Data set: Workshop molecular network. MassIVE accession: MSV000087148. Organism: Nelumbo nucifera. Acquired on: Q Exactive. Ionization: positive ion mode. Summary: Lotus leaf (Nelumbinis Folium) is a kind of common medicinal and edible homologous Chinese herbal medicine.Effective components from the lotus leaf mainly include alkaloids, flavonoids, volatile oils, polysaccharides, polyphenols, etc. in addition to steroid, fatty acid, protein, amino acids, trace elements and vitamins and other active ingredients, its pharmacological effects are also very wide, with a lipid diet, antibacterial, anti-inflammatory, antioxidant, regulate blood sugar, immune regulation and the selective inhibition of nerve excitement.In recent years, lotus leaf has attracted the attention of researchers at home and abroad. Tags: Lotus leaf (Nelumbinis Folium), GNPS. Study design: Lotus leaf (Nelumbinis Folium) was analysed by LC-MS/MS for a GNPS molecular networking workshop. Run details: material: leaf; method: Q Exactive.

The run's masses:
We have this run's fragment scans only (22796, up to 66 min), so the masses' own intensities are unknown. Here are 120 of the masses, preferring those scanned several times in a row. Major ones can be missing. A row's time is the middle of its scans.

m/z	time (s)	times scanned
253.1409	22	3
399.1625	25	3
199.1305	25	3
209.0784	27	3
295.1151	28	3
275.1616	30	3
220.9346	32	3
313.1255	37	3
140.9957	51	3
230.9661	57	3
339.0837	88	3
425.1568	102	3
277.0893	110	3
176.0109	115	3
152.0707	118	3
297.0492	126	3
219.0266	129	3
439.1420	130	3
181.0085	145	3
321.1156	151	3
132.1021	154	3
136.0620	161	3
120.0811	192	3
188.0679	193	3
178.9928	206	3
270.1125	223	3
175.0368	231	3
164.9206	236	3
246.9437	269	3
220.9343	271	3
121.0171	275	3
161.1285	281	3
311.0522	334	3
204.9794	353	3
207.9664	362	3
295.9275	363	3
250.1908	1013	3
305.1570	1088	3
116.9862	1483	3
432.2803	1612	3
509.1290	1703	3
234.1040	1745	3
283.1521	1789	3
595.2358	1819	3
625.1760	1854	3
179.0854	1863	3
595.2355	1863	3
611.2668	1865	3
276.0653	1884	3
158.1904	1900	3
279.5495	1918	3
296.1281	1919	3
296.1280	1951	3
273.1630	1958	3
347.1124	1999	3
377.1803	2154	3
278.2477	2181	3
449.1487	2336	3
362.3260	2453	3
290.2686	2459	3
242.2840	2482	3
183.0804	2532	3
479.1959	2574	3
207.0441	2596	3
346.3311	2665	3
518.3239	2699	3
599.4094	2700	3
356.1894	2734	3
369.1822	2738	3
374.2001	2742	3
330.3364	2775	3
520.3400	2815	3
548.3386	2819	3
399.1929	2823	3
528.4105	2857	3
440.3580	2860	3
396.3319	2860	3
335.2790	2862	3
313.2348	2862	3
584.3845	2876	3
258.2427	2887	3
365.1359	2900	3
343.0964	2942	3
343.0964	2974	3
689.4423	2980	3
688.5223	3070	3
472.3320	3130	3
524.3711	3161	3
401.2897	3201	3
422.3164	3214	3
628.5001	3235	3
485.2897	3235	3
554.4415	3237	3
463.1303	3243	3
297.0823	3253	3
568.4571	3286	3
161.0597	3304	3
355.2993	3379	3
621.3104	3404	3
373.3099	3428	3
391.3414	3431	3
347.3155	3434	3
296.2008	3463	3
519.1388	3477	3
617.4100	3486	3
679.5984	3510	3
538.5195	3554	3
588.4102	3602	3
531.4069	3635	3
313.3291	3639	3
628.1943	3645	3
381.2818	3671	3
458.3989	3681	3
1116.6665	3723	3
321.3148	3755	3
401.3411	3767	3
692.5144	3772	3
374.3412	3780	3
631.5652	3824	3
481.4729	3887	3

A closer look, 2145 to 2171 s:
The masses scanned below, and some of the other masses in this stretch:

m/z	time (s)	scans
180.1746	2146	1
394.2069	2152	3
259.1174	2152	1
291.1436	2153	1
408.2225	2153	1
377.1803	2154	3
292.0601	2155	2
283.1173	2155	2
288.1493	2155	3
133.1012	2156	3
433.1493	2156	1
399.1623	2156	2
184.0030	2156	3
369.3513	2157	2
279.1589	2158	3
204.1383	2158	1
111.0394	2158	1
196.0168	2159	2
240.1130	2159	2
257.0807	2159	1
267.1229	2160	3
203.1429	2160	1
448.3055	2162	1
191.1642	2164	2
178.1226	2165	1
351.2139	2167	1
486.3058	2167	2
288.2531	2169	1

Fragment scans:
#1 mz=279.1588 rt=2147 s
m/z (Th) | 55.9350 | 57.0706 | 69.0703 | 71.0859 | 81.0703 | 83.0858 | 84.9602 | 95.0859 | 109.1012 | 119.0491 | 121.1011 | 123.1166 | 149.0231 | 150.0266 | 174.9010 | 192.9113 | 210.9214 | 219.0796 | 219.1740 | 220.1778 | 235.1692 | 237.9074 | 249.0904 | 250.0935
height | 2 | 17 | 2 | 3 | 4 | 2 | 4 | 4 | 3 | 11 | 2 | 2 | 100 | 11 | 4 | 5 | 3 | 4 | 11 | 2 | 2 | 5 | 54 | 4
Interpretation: C16H23O4+; most likely C16H22O4 as [M+H]+. No structure assigned.
Peak assignments: 57.0706 C4H9+; 119.0491 C8H7O+ (C8H16O3 lost); 149.0231 C8H5O3+ (C8H18O lost)

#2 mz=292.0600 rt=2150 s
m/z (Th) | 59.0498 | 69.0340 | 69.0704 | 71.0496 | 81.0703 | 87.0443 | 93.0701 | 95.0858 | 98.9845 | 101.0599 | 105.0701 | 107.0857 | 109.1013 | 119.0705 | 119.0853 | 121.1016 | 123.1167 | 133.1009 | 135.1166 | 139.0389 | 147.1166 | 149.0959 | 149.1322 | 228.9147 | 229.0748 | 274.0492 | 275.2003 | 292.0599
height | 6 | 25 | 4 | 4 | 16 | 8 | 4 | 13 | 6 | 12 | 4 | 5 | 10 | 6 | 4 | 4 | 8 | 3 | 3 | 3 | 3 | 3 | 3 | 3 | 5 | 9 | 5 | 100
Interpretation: Neutral losses: H2O to 274.0492. Fragments with one fitting formula: 139.0389 C7H7O3+, 119.0705 C5H11O3+, 109.1013 C8H13+, 107.0857 C8H11+, 105.0701 C8H9+, 101.0599 C5H9O2+, 95.0858 C7H11+, 93.0701 C7H9+, 87.0443 C4H7O2+, 81.0703 C6H9+, 71.0496 C4H7O+, 69.0704 C5H9+, 69.0340 C4H5O+. Candidate ion formulas, none certain: C9H14N3O6S+, score 0.15. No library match.

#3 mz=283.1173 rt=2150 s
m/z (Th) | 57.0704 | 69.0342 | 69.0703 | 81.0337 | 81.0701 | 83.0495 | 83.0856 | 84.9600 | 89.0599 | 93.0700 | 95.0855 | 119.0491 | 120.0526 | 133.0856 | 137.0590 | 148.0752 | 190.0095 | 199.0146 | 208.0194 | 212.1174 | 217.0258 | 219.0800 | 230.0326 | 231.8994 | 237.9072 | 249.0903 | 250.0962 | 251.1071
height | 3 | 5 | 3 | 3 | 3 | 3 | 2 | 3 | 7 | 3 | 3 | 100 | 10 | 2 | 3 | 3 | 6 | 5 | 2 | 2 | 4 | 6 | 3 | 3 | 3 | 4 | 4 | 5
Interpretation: Tentative composition C14H19O6+. The call may need more than this one scan.
Peak assignments: 69.0342 C4H5O+; 89.0599 C4H9O2+ (C10H10O4 lost); 119.0491 C8H7O+ (C6H12O5 lost)

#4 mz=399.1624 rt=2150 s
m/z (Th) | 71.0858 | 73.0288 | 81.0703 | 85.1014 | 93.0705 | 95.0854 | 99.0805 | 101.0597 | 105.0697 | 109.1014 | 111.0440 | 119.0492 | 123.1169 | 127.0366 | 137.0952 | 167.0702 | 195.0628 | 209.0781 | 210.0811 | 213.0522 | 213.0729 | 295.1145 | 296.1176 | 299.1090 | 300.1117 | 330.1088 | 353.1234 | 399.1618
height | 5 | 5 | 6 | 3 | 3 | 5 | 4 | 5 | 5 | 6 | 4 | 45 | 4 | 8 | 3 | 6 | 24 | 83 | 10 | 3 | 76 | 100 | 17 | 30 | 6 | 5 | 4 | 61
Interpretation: C17H28NaO9+; most likely C17H28O9 as [M+Na]+. No structure assigned.
Candidates for C17H28O9 [M+Na]+, with the chance of each: 0.20 COC(=O)CC(C)OC(=O)CC(C)OC(=O)CC(C)OC(=O)CC(C)O (in silico); 0.80 not listed
Peak assignments: 71.0858 C5H11+; 73.0288 C3H5O2+; 81.0703 C6H9+; 95.0854 C7H11+; 99.0805 C6H11O+; 101.0597 C5H9O2+; 105.0697 C8H9+; 109.1014 C8H13+; 111.0440 C6H7O2+; 119.0492 C8H7O+; 127.0366 C4H8NaO3+; 167.0702 C9H11O3+; 195.0628 C8H12NaO4+; 209.0781 C9H14NaO4+ (C8H14O5 lost); 213.0729 C8H14NaO5+ (C9H14O4 lost); 399.1618 precursor

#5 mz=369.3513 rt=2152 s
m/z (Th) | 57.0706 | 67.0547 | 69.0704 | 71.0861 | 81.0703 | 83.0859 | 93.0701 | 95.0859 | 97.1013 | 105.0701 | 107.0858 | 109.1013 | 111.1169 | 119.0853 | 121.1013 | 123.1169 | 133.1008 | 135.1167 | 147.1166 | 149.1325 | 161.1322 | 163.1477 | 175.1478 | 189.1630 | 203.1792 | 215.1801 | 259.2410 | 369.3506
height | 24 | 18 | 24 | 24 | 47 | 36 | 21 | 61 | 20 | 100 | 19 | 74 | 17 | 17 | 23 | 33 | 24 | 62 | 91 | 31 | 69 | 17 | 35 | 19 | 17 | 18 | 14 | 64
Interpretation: Composition C27H45+; not identified further. Class: Steroids and steroid derivatives.
Peak assignments: 57.0706 C4H9+; 67.0547 C5H7+; 69.0704 C5H9+; 71.0861 C5H11+; 81.0703 C6H9+; 83.0859 C6H11+; 93.0701 C7H9+; 95.0859 C7H11+; 97.1013 C7H13+; 105.0701 C8H9+; 107.0858 C8H11+; 109.1013 C8H13+; 111.1169 C8H15+; 119.0853 C9H11+; 121.1013 C9H13+; 123.1169 C9H15+; 133.1008 C10H13+; 135.1167 C10H15+; 147.1166 C11H15+; 149.1325 C11H17+; 161.1322 C12H17+; 163.1477 C12H19+; 175.1478 C13H19+ (C14H26 lost); 189.1630 C14H21+ (C13H24 lost); 203.1792 C15H23+ (C12H22 lost); 215.1801 C16H23+ (C11H22 lost); 369.3506 precursor

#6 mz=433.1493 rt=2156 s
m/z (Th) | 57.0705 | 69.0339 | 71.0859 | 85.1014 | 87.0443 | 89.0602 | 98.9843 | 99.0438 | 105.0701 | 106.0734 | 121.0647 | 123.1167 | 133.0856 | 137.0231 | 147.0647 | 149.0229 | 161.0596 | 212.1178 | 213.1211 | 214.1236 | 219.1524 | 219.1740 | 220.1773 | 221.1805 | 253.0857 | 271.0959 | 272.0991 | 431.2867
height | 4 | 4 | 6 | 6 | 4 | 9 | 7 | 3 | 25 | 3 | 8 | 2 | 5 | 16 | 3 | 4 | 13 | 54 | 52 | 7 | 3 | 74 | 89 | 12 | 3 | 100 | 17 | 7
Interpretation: C22H25O9+; most likely C22H24O9 as [M+H]+. No structure assigned.

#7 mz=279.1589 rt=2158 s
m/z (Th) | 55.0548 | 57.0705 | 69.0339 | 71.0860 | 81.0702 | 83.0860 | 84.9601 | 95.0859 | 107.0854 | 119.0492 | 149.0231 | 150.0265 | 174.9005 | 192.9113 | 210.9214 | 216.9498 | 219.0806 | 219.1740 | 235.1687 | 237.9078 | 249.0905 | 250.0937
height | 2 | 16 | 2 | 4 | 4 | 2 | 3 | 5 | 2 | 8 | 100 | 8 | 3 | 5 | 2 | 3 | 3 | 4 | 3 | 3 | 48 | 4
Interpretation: C16H23O4+; most likely C16H22O4 as [M+H]+. No structure assigned.
Peak assignments: 57.0705 C4H9+; 95.0859 C7H11+ (C9H12O4 lost); 119.0492 C8H7O+ (C8H16O3 lost); 149.0231 C8H5O3+ (C8H18O lost)

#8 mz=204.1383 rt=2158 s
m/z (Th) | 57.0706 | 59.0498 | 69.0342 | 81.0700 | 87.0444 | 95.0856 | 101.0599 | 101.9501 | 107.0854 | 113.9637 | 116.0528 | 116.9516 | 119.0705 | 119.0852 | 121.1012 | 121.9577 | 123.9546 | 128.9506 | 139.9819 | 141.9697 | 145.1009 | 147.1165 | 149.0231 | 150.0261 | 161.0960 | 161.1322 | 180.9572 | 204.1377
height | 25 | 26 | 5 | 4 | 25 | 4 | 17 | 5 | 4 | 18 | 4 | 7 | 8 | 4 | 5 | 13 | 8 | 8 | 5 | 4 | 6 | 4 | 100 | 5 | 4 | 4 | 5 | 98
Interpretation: Tentative composition C13H18NO+. The call may need more than this one scan.

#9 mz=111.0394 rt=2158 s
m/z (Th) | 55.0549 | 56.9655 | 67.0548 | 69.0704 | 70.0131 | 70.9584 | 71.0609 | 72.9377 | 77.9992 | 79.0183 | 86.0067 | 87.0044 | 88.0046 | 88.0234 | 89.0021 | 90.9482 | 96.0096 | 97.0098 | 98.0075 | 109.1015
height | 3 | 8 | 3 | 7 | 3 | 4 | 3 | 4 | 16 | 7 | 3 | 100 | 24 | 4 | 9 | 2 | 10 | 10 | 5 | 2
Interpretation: No formula scored well. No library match.

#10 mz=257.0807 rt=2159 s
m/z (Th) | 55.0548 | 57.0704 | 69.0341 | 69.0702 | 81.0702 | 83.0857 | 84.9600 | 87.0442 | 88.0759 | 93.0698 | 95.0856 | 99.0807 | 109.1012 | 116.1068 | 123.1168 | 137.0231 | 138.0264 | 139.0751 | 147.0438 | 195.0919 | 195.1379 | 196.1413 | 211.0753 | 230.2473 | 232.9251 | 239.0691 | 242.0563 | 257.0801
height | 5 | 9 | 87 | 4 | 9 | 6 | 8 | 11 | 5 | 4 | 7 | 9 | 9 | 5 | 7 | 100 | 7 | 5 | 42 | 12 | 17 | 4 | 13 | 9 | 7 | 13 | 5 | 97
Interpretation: C15H13O4+; most likely C15H12O4 as [M+H]+. No structure assigned.
Candidates for C15H12O4 [M+H]+, with the chance of each: 0.25 isoliquiritigenin, O=C(C=Cc1ccc(O)cc1)c1ccc(O)cc1O; 0.04 Liquiritigenin, O=C1CC(c2ccc(O)cc2)Oc2cc(O)ccc21; 0.71 not listed
Peak assignments: 55.0548 C4H7+; 69.0341 C4H5O+ (C11H8O3 lost); 87.0442 C4H7O2+ (C11H6O2 lost); 93.0698 C7H9+ (C8H4O4 lost); 137.0231 C7H5O3+ (C8H8O lost); 147.0438 C9H7O2+ (C6H6O2 lost); 211.0753 C14H11O2+ (CH2O2 lost); 257.0801 precursor

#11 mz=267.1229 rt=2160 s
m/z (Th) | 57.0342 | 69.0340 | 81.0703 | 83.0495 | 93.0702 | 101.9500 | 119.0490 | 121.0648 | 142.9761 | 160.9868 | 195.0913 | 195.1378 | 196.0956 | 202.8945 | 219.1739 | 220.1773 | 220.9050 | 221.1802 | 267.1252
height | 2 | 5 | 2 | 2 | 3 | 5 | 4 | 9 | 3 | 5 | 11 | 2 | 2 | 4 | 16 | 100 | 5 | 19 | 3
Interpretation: Composition C14H19O5+; not identified further. This scan alone may not settle the call. Some main peaks are unassigned, so the spectrum may be mixed.

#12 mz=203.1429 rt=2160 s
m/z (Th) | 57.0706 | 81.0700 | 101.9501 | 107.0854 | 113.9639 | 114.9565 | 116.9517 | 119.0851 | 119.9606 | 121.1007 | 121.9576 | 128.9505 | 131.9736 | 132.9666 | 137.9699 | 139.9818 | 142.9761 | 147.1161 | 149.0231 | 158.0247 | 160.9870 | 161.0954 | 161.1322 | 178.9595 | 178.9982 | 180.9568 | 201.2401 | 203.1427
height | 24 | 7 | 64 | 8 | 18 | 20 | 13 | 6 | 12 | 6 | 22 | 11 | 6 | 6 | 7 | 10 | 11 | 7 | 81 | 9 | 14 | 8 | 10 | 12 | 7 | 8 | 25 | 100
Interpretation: Composition C14H19O+; not identified further. May be an in-source fragment. Some main peaks are unassigned, so the spectrum may be mixed.

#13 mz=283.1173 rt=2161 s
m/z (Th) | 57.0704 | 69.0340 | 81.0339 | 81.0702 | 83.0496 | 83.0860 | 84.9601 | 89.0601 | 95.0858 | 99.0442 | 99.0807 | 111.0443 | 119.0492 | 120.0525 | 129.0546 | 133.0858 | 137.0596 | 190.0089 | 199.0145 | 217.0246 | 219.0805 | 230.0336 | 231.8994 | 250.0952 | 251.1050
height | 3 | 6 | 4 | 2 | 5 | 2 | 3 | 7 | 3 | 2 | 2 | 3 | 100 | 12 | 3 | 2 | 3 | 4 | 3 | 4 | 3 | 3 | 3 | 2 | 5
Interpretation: C14H19O6+; most likely C14H18O6 as [M+H]+. No structure assigned.
Peak assignments: 69.0340 C4H5O+; 83.0496 C5H7O+; 89.0601 C4H9O2+ (C10H10O4 lost); 119.0492 C8H7O+ (C6H12O5 lost)

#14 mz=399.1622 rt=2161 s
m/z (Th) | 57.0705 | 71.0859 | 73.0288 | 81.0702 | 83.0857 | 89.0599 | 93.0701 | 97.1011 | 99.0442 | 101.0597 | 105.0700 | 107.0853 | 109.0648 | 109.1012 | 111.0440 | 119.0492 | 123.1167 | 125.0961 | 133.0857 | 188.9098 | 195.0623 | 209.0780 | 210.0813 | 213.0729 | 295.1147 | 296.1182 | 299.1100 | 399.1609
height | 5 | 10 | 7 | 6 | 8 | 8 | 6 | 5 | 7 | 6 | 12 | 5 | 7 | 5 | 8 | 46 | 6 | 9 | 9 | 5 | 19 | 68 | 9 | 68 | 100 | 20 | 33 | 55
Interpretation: C17H28NaO9+; most likely C17H28O9 as [M+Na]+. No structure assigned.
Candidates for C17H28O9 [M+Na]+, with the chance of each: 0.20 COC(=O)CC(C)OC(=O)CC(C)OC(=O)CC(C)OC(=O)CC(C)O (in silico); 0.80 not listed
Peak assignments: 57.0705 C4H9+; 71.0859 C5H11+; 73.0288 C3H5O2+; 81.0702 C6H9+; 83.0857 C6H11+; 89.0599 C4H9O2+; 93.0701 C7H9+; 97.1011 C7H13+; 99.0442 C5H7O2+; 101.0597 C5H9O2+; 105.0700 C8H9+; 107.0853 C8H11+; 109.0648 C7H9O+; 109.1012 C8H13+; 111.0440 C6H7O2+; 119.0492 C8H7O+; 123.1167 C9H15+; 125.0961 C8H13O+; 133.0857 C6H13O3+; 195.0623 C8H12NaO4+; 209.0780 C9H14NaO4+ (C8H14O5 lost); 213.0729 C8H14NaO5+ (C9H14O4 lost); 295.1147 C13H20NaO6+ (C4H8O3 lost); 299.1100 C12H20NaO7+ (C5H8O2 lost); 399.1609 precursor

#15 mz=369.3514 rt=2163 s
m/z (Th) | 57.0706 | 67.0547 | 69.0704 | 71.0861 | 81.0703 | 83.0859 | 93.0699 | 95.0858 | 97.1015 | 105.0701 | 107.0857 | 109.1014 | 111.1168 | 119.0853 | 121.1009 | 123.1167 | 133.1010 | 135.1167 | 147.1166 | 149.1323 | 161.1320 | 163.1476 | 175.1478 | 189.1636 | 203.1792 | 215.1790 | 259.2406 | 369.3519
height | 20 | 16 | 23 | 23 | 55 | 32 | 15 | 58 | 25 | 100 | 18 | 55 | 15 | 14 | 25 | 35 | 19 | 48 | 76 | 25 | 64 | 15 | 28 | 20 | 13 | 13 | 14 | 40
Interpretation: Composition C27H45+; not identified further. Class: Steroids and steroid derivatives.
Candidates, with the chance of each: 0.05 Cholesterol, CC(C)CCCC(C)C1CCC2C3CC=C4CC(O)CCC4(C)C3CCC12C as [M+H-H2O]+; 0.04 CC(C)CCCC(C)C1CCC2C3CCC4CC(O)CC(O)C4(C)C3CCC12C as [M+H-2H2O]+; 0.04 5-beta-cholestan-3-beta,6-beta-diol, CC(C)CCCC(C)C1CCC2C3CC(O)C4CC(O)CCC4(C)C3CCC12C as [M+H-2H2O]+; 0.87 not listed
Peak assignments: 57.0706 C4H9+; 67.0547 C5H7+; 69.0704 C5H9+; 71.0861 C5H11+; 81.0703 C6H9+; 83.0859 C6H11+; 93.0699 C7H9+; 95.0858 C7H11+; 97.1015 C7H13+; 105.0701 C8H9+; 107.0857 C8H11+; 109.1014 C8H13+; 111.1168 C8H15+; 119.0853 C9H11+; 121.1009 C9H13+; 123.1167 C9H15+; 133.1010 C10H13+; 135.1167 C10H15+; 147.1166 C11H15+; 149.1323 C11H17+; 161.1320 C12H17+; 163.1476 C12H19+; 175.1478 C13H19+ (C14H26 lost); 189.1636 C14H21+ (C13H24 lost); 203.1792 C15H23+ (C12H22 lost); 215.1790 C16H23+ (C11H22 lost); 369.3519 precursor

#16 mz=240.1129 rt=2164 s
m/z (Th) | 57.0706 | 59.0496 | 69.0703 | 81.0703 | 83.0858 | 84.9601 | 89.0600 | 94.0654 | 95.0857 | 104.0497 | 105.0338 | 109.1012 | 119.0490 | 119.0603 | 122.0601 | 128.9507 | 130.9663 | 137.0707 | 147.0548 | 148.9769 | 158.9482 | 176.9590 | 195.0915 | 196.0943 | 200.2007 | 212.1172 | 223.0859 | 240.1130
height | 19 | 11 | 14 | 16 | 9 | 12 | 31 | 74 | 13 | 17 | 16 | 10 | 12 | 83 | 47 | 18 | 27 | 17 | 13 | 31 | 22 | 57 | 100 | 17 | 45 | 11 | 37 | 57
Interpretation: C14H14N3O+; most likely C14H13N3O as [M+H]+. No structure assigned.
Peak assignments: 57.0706 C4H9+ (C10H5N3O lost); 59.0496 C3H7O+ (C11H7N3 lost); 69.0703 C5H9+ (C9H5N3O lost); 81.0703 C6H9+ (C8H5N3O lost); 94.0654 C6H8N+ (C8H6N2O lost); 104.0497 C7H6N+ (C7H8N2O lost); 105.0338 C7H5O+ (C7H9N3 lost); 119.0490 C8H7O+ (C6H7N3 lost); 119.0603 C7H7N2+ (C7H7NO lost); 122.0601 C7H8NO+ (C7H6N2 lost); 137.0707 C7H9N2O+ (C7H5N lost); 147.0548 C8H7N2O+ (C6H7N lost); 195.0915 C13H11N2+ (CH3NO lost); 223.0859 C14H11N2O+ (NH3 lost); 240.1130 precursor

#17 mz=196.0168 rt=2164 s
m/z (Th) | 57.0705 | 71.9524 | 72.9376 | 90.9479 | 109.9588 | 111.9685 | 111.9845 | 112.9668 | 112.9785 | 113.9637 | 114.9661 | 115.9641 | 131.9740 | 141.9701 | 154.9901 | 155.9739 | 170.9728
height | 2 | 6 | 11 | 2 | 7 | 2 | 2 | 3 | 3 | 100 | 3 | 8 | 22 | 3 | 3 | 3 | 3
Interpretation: Likely inorganic or metal-containing ion.

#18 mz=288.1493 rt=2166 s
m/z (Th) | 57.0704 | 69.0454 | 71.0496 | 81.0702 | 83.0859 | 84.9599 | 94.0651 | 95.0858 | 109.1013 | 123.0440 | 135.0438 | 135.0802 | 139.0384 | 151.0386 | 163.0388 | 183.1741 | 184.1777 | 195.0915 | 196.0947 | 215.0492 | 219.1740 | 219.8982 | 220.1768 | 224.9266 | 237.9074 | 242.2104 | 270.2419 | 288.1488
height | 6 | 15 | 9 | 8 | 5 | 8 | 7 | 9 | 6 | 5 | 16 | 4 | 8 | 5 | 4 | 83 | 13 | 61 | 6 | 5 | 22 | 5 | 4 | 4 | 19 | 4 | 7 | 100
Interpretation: C19H18N3+; most likely C19H17N3 as [M+H]+. No structure assigned.

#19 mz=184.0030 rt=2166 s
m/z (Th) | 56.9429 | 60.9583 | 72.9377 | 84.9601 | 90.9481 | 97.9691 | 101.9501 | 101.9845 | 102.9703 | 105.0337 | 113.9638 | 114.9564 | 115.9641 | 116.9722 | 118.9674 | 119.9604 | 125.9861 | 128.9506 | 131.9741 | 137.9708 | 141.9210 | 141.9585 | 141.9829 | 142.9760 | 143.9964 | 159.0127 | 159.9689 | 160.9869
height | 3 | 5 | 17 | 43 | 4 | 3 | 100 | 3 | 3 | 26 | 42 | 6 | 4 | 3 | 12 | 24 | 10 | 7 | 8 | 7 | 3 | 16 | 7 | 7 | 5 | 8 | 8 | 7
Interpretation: Likely inorganic or metal-containing ion.

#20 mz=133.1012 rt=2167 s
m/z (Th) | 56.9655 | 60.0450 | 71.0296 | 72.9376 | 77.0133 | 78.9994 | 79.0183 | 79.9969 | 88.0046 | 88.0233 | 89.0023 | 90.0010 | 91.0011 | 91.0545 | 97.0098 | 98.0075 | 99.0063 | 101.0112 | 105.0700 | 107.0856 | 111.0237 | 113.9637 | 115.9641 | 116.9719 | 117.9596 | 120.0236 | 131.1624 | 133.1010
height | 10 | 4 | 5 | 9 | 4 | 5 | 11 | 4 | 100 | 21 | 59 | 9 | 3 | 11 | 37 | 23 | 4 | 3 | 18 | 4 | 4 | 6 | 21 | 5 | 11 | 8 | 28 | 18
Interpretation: Composition C10H13+; not identified further. May be an in-source fragment. Some main peaks are unassigned, so the spectrum may be mixed.

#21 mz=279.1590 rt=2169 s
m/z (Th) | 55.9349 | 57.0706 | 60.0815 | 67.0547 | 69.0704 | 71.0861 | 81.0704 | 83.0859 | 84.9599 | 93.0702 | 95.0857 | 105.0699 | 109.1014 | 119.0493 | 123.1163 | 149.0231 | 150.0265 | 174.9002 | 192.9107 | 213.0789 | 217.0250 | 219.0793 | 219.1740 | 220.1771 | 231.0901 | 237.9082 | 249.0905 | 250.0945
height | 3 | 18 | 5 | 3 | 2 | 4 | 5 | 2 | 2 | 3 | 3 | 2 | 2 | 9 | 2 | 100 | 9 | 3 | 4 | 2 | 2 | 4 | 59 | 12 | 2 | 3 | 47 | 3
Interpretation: C16H23O4+; most likely C16H22O4 as [M+H]+. No structure assigned.
Candidates for C16H22O4 [M+H]+, with the chance of each: 0.18 Dibutyl phthalate, CCCCOC(=O)c1ccccc1C(=O)OCCCC; 0.06 Diisobutyl phthalate, CC(C)COC(=O)c1ccccc1C(=O)OCC(C)C; 0.03 MEHP, CCCCC(CC)COC(=O)c1ccccc1C(=O)O; 0.73 not listed
Peak assignments: 57.0706 C4H9+; 81.0704 C6H9+ (C10H14O4 lost); 119.0493 C8H7O+ (C8H16O3 lost); 149.0231 C8H5O3+ (C8H18O lost)

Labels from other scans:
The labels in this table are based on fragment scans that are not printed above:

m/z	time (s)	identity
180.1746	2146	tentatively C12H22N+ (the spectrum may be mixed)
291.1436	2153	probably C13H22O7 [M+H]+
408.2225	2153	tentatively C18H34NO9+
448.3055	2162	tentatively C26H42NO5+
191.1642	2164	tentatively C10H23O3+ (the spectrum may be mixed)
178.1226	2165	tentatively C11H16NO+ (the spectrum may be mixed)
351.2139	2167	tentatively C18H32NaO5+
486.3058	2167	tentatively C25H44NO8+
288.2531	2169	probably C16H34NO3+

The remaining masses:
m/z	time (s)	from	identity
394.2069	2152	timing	probably [M+NH4]+ of the molecule that gives 399.1623 (C17H28O9)
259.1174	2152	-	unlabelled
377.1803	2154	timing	probably [M+H]+ of the molecule that gives 399.1623 (C17H28O9)
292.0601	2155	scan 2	unlabelled
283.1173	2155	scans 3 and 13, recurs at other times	probably C14H18O6 [M+H]+ (perhaps background, or a peak's tail)
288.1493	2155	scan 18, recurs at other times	probably C19H17N3 [M+H]+ (perhaps background, or a peak's tail)
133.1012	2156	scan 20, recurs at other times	probably C10H13+ (the spectrum may be mixed) (perhaps background, or a peak's tail)
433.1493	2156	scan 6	probably C22H24O9 [M+H]+
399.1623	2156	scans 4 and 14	probably C17H28O9 [M+Na]+
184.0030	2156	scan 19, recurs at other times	probably an inorganic or metal-containing ion (perhaps background, or a peak's tail)
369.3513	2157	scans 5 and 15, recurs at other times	C27H45+ (perhaps background, or a peak's tail)
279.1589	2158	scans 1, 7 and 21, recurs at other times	probably C16H22O4 [M+H]+ (perhaps background, or a peak's tail)
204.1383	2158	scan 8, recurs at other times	tentatively C13H18NO+ (perhaps background, or a peak's tail)
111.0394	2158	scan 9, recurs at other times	unlabelled (perhaps background, or a peak's tail)
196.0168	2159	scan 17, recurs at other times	probably an inorganic or metal-containing ion (perhaps background, or a peak's tail)
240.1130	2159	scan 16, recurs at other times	probably C14H13N3O [M+H]+ (perhaps background, or a peak's tail)
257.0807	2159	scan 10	probably C15H12O4 [M+H]+
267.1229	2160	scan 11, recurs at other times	probably C14H19O5+ (the spectrum may be mixed) (perhaps background, or a peak's tail)
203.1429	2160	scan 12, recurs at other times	probably C14H19O+ (the spectrum may be mixed) (perhaps background, or a peak's tail)

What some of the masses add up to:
- At 2156 s, 3 masses probably come from one molecule, C17H28O9: 399.1623 [M+Na]+, 377.1803 [M+H]+ and 394.2069 [M+NH4]+.